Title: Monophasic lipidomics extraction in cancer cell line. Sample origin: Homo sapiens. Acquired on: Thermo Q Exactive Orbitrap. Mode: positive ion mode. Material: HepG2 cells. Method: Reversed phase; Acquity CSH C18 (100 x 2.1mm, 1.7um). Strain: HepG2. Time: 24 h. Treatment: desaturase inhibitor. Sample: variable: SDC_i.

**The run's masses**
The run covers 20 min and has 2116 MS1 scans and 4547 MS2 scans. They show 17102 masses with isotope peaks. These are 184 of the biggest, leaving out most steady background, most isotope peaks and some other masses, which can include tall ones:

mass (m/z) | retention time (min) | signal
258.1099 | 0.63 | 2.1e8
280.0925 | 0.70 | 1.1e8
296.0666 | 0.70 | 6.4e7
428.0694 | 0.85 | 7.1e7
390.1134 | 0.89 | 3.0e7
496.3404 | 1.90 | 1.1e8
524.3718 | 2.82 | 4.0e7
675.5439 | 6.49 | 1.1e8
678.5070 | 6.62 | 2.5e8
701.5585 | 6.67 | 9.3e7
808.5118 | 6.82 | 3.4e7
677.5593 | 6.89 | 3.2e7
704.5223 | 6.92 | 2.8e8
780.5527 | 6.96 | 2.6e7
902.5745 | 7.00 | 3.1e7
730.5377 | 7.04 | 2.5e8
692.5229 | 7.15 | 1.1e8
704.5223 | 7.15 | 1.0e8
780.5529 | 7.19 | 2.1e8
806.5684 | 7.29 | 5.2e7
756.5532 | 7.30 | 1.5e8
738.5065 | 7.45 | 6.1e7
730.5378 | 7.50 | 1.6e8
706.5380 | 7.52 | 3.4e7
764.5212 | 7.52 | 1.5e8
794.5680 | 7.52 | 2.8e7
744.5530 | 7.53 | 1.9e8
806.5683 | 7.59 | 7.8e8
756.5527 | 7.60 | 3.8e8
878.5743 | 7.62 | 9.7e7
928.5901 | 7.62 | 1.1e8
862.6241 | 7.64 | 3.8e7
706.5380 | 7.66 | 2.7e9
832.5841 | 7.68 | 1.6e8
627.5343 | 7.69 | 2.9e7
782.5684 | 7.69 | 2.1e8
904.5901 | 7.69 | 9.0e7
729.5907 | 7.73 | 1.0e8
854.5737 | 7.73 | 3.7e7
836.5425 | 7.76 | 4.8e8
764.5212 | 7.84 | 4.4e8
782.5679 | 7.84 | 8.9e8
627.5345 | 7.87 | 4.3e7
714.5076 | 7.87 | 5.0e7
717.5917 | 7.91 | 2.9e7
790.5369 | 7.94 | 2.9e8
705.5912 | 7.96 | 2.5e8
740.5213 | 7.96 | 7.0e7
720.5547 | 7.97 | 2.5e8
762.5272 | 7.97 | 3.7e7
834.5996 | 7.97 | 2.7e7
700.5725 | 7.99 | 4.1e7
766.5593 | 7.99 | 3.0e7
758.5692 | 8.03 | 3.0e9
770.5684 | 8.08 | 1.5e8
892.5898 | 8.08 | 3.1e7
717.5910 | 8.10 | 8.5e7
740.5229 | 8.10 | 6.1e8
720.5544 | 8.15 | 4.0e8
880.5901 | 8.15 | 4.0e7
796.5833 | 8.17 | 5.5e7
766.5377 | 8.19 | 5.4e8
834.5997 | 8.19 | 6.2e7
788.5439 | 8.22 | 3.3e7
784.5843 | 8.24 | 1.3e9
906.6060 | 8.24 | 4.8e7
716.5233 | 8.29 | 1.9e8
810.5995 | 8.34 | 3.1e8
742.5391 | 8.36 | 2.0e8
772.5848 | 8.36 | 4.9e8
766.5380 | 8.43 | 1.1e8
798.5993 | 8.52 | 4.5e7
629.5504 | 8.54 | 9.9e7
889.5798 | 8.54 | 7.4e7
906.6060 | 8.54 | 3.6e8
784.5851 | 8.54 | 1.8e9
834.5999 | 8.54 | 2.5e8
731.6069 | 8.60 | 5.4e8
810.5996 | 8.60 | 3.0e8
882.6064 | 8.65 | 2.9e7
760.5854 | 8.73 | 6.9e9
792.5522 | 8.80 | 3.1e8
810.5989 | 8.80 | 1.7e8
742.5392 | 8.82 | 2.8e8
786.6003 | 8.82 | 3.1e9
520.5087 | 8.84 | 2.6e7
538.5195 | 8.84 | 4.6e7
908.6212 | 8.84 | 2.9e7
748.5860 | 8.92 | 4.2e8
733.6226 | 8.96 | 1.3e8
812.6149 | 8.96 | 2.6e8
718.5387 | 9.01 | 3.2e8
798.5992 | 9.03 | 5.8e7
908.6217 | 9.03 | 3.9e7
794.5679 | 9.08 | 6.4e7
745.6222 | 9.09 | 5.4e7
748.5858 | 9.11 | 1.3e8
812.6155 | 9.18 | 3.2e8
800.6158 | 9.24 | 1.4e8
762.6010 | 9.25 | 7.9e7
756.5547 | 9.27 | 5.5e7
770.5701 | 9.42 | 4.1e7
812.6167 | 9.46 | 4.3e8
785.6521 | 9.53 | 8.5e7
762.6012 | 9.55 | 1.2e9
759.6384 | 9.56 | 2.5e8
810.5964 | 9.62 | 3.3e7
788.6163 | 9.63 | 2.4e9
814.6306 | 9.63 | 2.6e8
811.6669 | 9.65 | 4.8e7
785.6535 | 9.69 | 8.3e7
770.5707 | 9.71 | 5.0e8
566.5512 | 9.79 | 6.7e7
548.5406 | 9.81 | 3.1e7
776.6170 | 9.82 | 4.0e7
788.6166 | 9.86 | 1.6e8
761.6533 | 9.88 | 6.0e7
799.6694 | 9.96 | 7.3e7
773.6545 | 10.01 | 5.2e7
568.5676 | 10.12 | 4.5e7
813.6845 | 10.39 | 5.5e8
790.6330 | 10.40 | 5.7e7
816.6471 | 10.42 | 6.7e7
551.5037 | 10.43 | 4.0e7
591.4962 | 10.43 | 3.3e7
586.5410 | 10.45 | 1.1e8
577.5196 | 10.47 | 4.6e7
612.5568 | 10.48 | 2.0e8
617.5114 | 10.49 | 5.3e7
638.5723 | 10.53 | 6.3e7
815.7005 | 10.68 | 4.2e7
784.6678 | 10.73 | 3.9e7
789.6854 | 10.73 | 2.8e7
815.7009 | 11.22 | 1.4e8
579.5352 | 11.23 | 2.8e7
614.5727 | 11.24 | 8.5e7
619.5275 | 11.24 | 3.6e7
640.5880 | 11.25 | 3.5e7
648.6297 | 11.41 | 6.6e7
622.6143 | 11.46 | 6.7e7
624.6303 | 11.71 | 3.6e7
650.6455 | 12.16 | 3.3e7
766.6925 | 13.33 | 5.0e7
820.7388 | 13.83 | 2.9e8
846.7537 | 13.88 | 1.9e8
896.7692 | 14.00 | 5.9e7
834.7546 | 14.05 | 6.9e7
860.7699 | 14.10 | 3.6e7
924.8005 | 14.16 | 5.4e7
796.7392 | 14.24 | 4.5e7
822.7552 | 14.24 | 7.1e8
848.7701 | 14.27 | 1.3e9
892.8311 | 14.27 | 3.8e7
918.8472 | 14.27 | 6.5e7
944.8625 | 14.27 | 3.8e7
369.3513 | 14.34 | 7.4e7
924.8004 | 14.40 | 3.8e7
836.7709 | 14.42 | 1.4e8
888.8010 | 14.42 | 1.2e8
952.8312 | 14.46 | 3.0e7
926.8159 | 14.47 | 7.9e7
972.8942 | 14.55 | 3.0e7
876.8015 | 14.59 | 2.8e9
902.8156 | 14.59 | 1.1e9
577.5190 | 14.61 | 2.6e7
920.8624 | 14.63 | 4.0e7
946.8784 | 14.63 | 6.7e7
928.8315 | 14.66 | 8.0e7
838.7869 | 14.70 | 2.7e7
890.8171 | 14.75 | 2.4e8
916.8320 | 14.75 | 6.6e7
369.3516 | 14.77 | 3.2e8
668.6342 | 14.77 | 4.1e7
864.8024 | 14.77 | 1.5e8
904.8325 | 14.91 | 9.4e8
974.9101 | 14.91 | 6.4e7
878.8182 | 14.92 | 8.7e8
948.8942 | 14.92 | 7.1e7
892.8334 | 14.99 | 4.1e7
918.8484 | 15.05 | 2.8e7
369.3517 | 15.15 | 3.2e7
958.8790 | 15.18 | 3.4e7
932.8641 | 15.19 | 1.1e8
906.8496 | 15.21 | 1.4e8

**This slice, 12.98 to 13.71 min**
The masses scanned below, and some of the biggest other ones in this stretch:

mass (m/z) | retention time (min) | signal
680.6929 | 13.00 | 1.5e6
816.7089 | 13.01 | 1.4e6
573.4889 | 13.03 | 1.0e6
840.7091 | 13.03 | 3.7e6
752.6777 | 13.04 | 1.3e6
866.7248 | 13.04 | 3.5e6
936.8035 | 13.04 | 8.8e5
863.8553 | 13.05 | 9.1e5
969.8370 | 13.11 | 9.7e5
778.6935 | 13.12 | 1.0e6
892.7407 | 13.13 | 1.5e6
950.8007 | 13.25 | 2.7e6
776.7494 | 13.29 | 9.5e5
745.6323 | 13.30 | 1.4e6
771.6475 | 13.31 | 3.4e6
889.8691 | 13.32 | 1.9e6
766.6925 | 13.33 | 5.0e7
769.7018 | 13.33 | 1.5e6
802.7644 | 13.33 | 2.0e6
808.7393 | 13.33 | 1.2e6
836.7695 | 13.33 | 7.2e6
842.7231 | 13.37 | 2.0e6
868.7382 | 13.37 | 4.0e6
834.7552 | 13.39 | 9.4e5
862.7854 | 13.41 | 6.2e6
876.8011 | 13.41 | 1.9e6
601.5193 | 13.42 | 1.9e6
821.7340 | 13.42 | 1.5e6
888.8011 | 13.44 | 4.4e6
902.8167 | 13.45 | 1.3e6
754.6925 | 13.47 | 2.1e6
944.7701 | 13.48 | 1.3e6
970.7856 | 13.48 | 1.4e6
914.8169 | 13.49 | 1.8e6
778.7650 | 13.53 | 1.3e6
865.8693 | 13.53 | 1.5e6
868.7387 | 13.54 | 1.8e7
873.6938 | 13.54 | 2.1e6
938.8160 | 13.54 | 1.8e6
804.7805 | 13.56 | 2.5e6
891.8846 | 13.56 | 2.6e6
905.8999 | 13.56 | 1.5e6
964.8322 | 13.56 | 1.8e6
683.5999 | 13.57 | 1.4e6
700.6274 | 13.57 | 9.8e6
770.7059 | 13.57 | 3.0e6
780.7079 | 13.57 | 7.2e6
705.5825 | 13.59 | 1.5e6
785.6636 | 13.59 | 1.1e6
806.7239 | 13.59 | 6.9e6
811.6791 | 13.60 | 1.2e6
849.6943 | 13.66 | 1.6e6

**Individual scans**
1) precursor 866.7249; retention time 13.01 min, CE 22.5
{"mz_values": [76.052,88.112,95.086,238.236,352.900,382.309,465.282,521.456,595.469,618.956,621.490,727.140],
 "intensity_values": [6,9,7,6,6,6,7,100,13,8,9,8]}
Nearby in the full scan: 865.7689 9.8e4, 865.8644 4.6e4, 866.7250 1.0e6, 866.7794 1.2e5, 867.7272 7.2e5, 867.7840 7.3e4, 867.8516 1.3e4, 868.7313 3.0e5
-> Lipid: TG 52:7 (C55H92O6, [M+NH4]+). Sum composition; the individual chains are not resolved.

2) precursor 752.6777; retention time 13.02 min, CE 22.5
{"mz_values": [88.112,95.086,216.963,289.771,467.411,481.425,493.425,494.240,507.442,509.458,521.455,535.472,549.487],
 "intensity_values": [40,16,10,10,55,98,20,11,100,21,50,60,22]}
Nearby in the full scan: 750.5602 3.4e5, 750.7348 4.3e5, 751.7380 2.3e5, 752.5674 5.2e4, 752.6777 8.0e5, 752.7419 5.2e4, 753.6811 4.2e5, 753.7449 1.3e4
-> Composition C46H90NO6+; not identified further. Class: Glycerolipids.

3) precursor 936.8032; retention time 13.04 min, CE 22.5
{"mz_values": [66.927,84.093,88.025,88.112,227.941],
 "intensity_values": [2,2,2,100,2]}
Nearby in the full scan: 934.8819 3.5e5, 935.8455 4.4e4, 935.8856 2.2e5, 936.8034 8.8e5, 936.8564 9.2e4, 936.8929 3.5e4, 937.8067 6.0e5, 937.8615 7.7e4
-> Ion formula probably C60H106NO6+.

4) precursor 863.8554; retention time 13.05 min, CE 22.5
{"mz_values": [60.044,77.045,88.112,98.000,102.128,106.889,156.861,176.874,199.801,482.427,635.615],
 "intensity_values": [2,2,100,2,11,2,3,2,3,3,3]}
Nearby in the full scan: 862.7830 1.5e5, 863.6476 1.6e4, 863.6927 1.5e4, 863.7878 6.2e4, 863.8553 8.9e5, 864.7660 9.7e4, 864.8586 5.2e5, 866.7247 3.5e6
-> Low-mass fragments fit 102.128 C6H16N+, 88.112 C5H14N+. No confident formula. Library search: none.

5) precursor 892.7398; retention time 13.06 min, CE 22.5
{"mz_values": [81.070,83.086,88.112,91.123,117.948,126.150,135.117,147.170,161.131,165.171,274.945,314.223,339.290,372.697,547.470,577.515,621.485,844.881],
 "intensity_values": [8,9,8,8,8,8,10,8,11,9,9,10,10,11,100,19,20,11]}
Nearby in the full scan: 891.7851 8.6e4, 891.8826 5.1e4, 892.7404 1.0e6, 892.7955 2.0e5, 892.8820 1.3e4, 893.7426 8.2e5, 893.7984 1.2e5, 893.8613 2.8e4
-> Lipid: TG 54:8 (C57H94O6, [M+NH4]+). Only the total of carbons and double bonds is known.

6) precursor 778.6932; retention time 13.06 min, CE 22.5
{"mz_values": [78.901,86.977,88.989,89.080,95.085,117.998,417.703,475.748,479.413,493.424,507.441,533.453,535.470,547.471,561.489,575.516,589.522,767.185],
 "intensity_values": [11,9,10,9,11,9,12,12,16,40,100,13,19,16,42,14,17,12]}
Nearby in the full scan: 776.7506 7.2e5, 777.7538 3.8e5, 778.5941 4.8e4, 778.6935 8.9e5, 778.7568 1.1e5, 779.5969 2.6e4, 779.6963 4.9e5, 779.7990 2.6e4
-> Lipid: TG 45:2 (C48H88O6, [M+NH4]+). Only the total of carbons and double bonds is known.

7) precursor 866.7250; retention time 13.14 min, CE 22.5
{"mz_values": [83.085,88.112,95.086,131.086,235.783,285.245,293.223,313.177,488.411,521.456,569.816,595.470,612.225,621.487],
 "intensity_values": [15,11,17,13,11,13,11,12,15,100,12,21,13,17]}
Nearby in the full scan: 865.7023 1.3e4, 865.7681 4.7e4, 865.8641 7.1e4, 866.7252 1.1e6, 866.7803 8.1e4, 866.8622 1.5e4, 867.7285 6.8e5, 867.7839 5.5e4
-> Composition C55H96NO6+; not identified further. Class: Glycerolipids.

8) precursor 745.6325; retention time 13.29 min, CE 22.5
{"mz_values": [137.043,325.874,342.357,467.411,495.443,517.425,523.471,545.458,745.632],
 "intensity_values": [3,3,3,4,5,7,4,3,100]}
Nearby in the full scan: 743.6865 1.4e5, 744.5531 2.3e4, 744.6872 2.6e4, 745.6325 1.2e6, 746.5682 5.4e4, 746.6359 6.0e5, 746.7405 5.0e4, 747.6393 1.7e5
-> Ion formula probably C47H85O6+. A better scan would help confirm this.

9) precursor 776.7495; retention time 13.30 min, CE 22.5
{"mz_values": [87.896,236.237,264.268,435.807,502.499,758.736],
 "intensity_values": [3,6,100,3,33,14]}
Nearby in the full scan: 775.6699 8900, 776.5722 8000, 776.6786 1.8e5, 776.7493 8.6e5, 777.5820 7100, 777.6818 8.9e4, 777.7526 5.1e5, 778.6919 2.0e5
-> C50H98NO4+; most likely C50H97NO4 as [M+H]+. No structure assigned. Class: Fatty Acyls.
Candidates for C50H97NO4 [M+H]+, with the chance of each:
  CCCCCCCCCCCCCC=CC(O)C(COC(=O)CCCCCCCCCCCCCCC)NC(=O)CCCCCCCCCCCCCCC, p=46%
  CCCCCCCCCCCCCC=CC(O)C(CO)N(C(=O)CCCCCCCCCCCCCCC)C(=O)CCCCCCCCCCCCCCC, p=4%
  something else, p=50%

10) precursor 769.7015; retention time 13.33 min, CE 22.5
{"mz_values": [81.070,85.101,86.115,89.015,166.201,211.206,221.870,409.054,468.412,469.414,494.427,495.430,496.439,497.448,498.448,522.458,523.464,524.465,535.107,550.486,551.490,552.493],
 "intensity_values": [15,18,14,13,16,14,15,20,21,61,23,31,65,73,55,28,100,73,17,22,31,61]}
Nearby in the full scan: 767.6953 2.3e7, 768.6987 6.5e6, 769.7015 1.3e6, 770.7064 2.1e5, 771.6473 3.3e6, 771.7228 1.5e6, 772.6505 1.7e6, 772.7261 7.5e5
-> Low-mass fragments fit 85.101 C6H13+, 81.070 C6H9+. No confident formula. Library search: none.

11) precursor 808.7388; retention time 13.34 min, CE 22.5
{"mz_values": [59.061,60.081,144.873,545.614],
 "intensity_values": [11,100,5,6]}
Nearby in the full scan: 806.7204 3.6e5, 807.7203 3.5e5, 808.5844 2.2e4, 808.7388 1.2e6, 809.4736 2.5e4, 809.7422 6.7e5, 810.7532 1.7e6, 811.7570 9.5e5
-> Composition C50H98NO6+; not identified further.

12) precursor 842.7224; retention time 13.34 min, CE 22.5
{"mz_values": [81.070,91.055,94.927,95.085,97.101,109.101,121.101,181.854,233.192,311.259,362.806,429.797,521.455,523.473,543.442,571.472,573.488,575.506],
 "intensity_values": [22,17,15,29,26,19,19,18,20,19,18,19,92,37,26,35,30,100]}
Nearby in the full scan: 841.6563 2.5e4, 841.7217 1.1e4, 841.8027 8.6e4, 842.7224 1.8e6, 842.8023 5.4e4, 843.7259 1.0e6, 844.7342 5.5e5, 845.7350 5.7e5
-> Lipid: TG 50:5 (C53H92O6, [M+NH4]+). Only the total of carbons and double bonds is known.

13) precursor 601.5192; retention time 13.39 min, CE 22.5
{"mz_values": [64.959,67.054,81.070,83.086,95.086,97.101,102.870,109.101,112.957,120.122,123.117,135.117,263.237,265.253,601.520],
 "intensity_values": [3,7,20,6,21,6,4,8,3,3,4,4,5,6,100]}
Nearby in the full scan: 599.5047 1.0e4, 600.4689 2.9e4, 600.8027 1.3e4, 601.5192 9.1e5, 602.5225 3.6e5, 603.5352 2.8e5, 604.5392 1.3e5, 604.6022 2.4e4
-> Ion formula probably C39H69O4+.

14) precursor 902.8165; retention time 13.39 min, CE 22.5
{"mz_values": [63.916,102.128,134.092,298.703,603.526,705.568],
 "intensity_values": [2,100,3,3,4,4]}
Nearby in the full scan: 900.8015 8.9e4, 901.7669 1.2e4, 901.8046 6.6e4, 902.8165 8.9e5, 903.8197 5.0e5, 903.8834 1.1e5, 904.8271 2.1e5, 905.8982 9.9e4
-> Composition C57H108NO6+; not identified further. Class: Glycerolipids.

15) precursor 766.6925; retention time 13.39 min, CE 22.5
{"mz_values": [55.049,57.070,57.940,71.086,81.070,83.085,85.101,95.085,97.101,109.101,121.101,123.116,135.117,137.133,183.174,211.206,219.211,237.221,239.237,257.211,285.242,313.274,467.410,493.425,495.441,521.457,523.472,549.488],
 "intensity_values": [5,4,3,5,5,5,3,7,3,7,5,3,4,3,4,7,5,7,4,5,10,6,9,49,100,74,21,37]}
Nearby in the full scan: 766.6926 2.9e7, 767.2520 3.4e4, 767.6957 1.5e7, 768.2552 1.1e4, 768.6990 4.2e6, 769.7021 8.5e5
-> Level 3: TG 44:1 | C47H88O6 | [M+NH4]+.

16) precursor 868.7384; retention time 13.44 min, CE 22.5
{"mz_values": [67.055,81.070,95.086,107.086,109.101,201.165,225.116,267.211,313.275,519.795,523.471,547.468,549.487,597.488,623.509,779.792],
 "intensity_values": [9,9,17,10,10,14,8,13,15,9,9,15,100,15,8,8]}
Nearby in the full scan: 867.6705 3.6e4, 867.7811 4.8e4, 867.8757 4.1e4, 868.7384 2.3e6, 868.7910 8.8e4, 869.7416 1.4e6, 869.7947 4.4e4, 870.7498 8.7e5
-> C55H98NO6+; most likely C55H94O6 as [M+NH4]+. No structure assigned. Class: Glycerolipids.

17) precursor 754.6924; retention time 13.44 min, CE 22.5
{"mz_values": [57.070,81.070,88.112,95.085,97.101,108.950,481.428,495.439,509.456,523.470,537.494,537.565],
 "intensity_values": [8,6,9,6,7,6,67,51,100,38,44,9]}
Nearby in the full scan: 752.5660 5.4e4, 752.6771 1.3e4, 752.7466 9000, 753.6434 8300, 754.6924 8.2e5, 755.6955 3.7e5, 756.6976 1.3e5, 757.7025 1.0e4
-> triacylglycerol; TG 43:0; C46H88O6; [M+NH4]+. Only the total of carbons and double bonds is known.

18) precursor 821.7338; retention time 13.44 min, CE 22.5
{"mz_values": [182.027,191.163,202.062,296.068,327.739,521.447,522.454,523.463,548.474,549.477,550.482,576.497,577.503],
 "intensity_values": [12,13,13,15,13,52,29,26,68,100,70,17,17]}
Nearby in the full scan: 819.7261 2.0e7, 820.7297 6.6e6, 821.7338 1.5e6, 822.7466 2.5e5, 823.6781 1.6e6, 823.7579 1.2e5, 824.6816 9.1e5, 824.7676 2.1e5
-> Ion formula probably C50H97N2O6+. This ion alone may not settle the call.

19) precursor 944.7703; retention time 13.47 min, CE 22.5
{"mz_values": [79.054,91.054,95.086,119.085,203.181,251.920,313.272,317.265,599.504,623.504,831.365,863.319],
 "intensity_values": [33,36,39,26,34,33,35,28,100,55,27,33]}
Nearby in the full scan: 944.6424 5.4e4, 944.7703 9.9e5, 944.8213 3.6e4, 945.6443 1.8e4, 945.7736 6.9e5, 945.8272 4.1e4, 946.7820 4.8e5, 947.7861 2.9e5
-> C61H102NO6+; most likely C61H98O6 as [M+NH4]+. No structure assigned. Class: Glycerolipids.

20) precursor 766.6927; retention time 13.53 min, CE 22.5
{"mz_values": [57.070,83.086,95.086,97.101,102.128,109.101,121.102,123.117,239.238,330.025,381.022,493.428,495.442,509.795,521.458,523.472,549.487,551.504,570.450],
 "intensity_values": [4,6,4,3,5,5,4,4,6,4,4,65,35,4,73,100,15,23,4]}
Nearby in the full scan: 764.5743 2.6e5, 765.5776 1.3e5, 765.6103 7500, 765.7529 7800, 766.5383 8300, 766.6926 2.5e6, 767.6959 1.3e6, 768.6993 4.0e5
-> [M+NH4]+ of TG 44:1, C47H88O6 (rule-based lipid annotation). Only the total of carbons and double bonds is known.

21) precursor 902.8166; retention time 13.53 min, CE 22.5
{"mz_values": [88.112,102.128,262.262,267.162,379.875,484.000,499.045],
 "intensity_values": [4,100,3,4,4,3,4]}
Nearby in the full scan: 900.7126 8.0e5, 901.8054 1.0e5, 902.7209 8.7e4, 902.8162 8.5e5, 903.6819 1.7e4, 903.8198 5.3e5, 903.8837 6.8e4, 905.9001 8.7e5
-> Composition C57H108NO6+; not identified further. Class: Glycerolipids.

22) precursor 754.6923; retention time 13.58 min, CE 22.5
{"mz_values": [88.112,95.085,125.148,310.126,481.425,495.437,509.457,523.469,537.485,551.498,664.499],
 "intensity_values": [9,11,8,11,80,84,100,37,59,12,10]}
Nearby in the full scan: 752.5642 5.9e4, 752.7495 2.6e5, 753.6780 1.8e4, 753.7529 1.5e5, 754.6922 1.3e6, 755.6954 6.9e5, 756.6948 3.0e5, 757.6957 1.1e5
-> Level 3: TG 43:0 | C46H88O6 | [M+NH4]+. Sum composition; the individual chains are not resolved.

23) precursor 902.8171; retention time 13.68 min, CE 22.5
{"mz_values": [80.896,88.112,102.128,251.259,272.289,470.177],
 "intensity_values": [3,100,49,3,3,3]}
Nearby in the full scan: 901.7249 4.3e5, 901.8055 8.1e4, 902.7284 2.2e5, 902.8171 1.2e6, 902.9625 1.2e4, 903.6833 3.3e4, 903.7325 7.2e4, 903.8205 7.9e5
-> Composition C57H108NO6+; not identified further. Class: Glycerolipids.

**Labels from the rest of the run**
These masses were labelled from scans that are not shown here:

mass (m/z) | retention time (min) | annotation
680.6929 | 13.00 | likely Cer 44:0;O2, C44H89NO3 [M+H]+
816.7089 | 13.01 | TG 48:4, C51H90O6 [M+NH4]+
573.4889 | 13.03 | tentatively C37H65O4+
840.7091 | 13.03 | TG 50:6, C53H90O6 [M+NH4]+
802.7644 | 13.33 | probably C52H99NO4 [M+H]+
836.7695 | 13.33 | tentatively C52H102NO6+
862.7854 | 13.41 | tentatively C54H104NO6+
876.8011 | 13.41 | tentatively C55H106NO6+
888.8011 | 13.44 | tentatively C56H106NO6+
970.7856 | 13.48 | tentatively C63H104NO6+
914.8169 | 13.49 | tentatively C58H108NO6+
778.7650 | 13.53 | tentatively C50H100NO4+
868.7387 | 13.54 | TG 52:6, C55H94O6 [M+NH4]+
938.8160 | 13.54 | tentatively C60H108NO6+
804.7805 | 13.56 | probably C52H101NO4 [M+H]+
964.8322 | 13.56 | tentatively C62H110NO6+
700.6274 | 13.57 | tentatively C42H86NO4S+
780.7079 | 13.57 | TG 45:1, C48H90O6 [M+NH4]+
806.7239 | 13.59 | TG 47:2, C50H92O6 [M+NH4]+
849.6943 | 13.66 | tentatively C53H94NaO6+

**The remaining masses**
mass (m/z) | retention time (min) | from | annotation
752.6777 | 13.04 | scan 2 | C46H90NO6+
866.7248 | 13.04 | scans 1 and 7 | TG 52:7, C55H92O6 [M+NH4]+
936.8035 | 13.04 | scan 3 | tentatively C60H106NO6+
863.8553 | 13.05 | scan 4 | unassigned
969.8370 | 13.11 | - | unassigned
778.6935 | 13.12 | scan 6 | TG 45:2, C48H88O6 [M+NH4]+
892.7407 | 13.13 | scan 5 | TG 54:8, C57H94O6 [M+NH4]+
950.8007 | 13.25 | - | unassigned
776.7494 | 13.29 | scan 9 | probably C50H97NO4 [M+H]+
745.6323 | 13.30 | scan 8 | tentatively C47H85O6+
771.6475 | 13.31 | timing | probably [M+Na]+ of the molecule that gives 766.6925 (TG 44:1)
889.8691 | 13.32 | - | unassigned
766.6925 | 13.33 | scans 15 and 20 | TG 44:1, C47H88O6 [M+NH4]+
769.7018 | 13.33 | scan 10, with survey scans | probably an isotope peak of 766.6925
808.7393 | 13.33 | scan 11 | C50H98NO6+
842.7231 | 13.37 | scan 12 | TG 50:5, C53H92O6 [M+NH4]+
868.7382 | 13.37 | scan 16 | probably C55H94O6 [M+NH4]+
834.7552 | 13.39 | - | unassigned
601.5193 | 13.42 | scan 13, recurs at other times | tentatively C39H69O4+ (perhaps background, or a peak's tail)
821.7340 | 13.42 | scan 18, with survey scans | probably an isotope peak of 818.7232, and not the ion that its scan alone suggests
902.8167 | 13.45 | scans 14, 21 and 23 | C57H108NO6+
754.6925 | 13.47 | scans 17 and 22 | TG 43:0, C46H88O6 [M+NH4]+
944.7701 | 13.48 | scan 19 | probably C61H98O6 [M+NH4]+
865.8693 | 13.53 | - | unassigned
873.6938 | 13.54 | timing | probably [M+Na]+ of the molecule that gives 868.7387 (TG 52:6)
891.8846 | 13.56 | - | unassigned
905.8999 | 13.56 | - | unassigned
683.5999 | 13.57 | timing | probably [M+H]+ of the molecule that gives 700.6274 (tentatively C42H82O4S)
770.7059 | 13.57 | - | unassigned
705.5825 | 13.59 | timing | probably [M+Na]+ of the molecule that gives 700.6274 (tentatively C42H82O4S)
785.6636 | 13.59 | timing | probably [M+Na]+ of the molecule that gives 780.7079 (TG 45:1)
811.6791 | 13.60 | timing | probably [M+Na]+ of the molecule that gives 806.7239 (TG 47:2)

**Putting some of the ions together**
- At 13.33 min, 2 masses probably come from one molecule, TG 44:1 (C47H88O6): 766.6925 [M+NH4]+ and 771.6475 [M+Na]+.
- At 13.54 min, 2 masses probably come from one molecule, TG 52:6 (C55H94O6): 868.7387 [M+NH4]+ and 873.6938 [M+Na]+.
- At 13.57 min, 2 masses probably come from one molecule, TG 45:1 (C48H90O6): 780.7079 [M+NH4]+ and 785.6636 [M+Na]+.
- At 13.57 min, 3 masses probably come from one molecule, C42H82O4S: 700.6274 [M+NH4]+, 683.5999 [M+H]+ and 705.5825 [M+Na]+.
- At 13.59 min, 2 masses probably come from one molecule, TG 47:2 (C50H92O6): 806.7239 [M+NH4]+ and 811.6791 [M+Na]+.